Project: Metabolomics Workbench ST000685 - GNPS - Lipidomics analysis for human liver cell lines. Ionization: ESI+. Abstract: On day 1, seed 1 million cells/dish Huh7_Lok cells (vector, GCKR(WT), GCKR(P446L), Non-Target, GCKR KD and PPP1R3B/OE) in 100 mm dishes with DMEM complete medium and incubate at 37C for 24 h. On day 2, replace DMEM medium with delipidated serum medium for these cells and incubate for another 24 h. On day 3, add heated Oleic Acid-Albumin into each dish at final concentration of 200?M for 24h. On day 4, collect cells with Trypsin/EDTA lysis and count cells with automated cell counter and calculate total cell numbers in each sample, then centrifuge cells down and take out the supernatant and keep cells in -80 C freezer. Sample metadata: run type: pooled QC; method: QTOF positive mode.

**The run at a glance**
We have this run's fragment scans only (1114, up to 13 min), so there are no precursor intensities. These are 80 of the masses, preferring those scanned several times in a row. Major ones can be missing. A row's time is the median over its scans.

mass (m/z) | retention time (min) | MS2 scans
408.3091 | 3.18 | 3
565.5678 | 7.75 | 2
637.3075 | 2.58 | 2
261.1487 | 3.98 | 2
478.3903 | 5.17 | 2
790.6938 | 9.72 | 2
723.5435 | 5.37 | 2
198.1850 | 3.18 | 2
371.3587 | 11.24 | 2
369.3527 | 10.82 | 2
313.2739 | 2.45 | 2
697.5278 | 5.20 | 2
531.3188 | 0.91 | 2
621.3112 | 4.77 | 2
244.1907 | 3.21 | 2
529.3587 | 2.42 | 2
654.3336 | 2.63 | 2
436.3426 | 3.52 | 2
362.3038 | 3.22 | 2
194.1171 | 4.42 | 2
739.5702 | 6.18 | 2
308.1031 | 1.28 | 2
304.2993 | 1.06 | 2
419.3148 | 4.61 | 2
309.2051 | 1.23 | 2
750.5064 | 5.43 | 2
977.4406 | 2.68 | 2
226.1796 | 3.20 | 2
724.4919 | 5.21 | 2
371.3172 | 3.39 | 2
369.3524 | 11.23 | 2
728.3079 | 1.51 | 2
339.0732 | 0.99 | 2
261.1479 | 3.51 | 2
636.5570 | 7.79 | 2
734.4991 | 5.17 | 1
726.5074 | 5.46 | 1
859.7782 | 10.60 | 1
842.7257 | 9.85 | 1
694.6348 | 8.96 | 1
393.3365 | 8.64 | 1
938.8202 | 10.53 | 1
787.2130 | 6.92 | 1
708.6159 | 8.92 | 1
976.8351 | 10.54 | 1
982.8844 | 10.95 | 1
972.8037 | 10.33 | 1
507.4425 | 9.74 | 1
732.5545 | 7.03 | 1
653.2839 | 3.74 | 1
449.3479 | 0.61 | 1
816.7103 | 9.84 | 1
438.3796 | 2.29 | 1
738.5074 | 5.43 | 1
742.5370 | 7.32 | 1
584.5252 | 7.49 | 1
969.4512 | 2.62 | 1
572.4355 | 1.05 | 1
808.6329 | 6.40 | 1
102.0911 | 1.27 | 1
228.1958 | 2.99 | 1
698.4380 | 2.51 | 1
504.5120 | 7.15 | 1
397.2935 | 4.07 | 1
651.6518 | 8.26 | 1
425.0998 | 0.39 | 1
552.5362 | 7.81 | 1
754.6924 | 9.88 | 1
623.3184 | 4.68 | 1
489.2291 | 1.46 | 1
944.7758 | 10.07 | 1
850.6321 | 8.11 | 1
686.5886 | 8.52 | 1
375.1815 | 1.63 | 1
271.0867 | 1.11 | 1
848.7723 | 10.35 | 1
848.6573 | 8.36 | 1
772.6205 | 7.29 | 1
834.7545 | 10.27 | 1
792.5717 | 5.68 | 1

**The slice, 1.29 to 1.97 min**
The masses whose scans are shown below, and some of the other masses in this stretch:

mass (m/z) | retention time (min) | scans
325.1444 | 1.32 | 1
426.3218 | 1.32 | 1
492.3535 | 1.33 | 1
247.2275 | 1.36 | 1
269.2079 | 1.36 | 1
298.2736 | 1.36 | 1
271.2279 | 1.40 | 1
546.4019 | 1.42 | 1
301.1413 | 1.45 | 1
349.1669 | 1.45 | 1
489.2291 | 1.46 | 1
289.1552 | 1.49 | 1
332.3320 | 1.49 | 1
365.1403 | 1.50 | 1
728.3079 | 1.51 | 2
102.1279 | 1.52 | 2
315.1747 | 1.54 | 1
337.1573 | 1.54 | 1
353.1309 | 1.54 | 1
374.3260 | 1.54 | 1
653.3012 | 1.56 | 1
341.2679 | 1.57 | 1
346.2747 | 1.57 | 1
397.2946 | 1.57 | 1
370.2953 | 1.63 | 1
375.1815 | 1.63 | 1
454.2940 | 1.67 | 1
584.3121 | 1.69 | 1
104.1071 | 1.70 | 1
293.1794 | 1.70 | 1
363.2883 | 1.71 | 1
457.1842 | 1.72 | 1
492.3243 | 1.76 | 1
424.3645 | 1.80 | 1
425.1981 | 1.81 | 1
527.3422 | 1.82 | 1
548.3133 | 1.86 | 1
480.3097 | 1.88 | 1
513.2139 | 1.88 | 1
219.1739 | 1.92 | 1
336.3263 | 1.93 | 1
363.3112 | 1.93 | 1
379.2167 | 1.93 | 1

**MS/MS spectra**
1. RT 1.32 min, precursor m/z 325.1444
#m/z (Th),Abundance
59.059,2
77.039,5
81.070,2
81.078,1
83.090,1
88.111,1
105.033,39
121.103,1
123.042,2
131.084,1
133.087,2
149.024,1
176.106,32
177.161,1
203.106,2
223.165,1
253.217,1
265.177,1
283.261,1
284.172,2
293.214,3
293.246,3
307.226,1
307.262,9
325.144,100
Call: By mass alone: 81.070 C6H9+, 77.039 C6H5+.

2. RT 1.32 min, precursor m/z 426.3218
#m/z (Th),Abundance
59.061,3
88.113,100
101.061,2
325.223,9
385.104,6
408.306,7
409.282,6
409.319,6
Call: Best ion formula, uncertain: C24H44NO5+.
Peak formulas, by exact mass: 88.113 = C5H14N+
Structure candidates for C24H40O5 [M+NH4]+, most likely first: Muricholic acid, CC(CCC(=O)O)C1CCC2C3C(O)C(O)C4CC(O)CCC4(C)C3CCC12C, p=0.29 | other, p=0.71

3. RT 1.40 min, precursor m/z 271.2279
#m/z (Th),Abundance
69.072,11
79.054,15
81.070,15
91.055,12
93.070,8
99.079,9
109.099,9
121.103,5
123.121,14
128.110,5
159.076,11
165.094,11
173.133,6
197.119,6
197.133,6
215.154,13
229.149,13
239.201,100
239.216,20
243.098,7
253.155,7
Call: Neutral losses: CH4O to 239.201. By mass alone: 81.070 C6H9+. Formula candidates: C16H31O3+, score 0.46.

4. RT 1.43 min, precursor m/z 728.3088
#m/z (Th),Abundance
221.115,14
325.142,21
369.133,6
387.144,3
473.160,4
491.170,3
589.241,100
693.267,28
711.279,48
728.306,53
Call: Neutral losses: NH3 to 711.279, H2O + NH3 to 693.267.

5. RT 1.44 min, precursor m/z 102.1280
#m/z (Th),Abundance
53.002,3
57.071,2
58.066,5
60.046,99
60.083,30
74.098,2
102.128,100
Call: Best ion formula, uncertain: C6H16N+.

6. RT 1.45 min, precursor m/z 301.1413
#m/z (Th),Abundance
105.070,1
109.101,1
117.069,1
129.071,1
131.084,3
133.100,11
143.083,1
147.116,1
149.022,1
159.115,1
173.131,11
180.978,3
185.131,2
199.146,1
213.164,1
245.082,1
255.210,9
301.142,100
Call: Best ion formula, uncertain: C16H22NaO4+. The call may need more than this one scan.

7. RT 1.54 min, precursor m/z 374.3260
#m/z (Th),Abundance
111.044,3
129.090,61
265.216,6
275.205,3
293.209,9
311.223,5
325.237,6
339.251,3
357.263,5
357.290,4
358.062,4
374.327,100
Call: By mass alone: 111.044 C6H7O2+. Formula candidates: C21H44NO4+, score 0.09.

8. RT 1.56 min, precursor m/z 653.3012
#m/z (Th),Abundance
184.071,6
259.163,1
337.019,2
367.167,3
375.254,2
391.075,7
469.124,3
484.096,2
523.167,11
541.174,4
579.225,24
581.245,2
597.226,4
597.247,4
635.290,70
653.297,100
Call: Neutral losses: H2O to 635.290. Formula candidates: C34H45N4O7S+, score 0.12.

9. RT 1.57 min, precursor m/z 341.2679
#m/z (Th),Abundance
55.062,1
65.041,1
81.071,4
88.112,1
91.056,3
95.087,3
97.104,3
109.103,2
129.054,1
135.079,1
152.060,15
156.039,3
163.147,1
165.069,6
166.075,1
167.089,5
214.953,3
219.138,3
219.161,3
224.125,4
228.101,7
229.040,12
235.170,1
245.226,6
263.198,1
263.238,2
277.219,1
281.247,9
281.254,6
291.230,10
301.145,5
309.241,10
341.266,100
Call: Neutral losses: CH4O to 309.241, C2H4O2 to 281.247. By mass alone: 163.147 C12H19+.

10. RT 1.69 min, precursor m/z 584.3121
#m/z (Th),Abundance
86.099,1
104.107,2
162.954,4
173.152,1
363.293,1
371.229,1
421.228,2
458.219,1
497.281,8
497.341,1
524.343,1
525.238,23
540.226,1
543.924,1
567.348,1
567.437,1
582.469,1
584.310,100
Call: Neutral losses: C3H9N to 525.238. By mass alone: 104.107 C5H14NO+.

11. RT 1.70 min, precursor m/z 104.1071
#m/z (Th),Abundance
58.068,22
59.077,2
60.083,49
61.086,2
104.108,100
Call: The ion is C5H14NO+. A better scan would help confirm this.

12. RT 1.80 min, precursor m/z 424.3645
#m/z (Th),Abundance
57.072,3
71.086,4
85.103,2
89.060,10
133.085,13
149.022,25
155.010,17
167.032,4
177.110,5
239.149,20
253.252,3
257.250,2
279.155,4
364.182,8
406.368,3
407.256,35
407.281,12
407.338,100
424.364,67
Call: [M+NH4]+ of C22H46O6; probably Laureth-5, CCCCCCCCCCCCOCCOCCOCCOCCOCCO or a near isomer. Likely class: Organooxygen compounds.
Peak formulas, by exact mass: 424.364 = C22H50NO6+ (precursor) | 407.338 = C22H47O6+ (NH3 lost) | 239.149 = C10H23O6+

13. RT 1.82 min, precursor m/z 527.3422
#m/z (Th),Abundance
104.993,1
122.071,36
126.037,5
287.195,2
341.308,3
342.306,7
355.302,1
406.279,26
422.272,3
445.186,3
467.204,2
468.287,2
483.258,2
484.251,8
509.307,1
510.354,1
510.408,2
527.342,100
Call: Likely formula C30H47N4O2S ([M]+, ion C30H47N4O2S+). Likely class: Diazines.
Peak formulas, by exact mass: 527.342 = C30H47N4O2S+ (precursor) | 406.279 = C24H40NO2S+ | 126.037 = C6H8NS+ | 122.071 = C6H8N3+
Structure candidates for C30H47N4O2S [M]+, most likely first: CCCCCC=CCC=CCCCCCCCC(=O)OCCc1sc[n+](Cc2cnc(C)nc2N)c1C (in silico), p=0.13 | CCCCCC=CCC=CCCCCCCCC(=O)Nc1nc(C)ncc1C[n+]1csc(CCO)c1C (in silico), p=0.06 | other, p=0.81

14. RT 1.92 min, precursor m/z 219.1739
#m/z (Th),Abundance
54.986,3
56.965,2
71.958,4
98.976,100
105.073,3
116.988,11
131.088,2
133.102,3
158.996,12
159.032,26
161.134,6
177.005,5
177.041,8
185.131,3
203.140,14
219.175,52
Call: Best ion formula, uncertain: C15H23O+. The call may need more than this one scan. Some main peaks are unassigned, so the spectrum may be mixed.

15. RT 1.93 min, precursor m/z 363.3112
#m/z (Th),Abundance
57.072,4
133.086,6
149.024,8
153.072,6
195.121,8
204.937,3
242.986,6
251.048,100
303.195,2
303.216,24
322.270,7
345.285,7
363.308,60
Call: Best ion formula, uncertain: C20H43O5+. A better scan would help confirm this.

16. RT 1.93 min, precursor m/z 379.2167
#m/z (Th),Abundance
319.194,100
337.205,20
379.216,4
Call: Neutral losses: C2H2O to 337.205, C2H4O2 to 319.194.

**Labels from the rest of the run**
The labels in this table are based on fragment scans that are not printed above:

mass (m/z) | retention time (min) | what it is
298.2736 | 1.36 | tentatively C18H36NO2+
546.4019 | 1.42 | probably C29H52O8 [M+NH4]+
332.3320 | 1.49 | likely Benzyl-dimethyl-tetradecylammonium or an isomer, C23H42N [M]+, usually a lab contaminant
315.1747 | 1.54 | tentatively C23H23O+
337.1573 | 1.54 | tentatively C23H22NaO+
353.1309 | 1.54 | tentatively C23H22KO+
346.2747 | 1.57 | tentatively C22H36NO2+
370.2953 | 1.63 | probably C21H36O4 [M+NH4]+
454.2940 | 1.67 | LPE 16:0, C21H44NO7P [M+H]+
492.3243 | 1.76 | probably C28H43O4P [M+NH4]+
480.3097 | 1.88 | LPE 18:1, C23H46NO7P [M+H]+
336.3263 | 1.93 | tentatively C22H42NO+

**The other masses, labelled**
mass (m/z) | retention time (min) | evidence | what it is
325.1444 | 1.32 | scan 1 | unknown
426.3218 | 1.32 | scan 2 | tentatively C24H44NO5+
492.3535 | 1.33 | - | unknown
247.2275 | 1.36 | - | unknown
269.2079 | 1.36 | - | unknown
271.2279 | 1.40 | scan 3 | unknown
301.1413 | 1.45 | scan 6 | tentatively C16H22NaO4+
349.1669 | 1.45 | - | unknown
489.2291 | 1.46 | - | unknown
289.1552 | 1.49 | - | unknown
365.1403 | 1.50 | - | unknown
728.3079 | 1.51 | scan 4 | unknown
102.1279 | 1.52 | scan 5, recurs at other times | tentatively C6H16N+ (perhaps background, or a peak's tail)
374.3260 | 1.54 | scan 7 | unknown
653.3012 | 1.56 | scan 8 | unknown
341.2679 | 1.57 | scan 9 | unknown
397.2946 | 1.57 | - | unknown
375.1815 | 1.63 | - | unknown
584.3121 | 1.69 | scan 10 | unknown
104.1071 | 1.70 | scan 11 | probably C5H14NO+
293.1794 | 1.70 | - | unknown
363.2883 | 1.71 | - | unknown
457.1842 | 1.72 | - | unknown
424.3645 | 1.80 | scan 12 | likely Laureth-5 or an isomer, C22H46O6 [M+NH4]+, usually a lab contaminant
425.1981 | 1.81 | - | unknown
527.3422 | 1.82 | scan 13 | probably C30H47N4O2S [M]+
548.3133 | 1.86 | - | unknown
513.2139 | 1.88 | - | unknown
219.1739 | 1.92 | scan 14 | tentatively C15H23O+ (the spectrum may be mixed)
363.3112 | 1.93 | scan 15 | tentatively C20H43O5+
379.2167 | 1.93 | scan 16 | unknown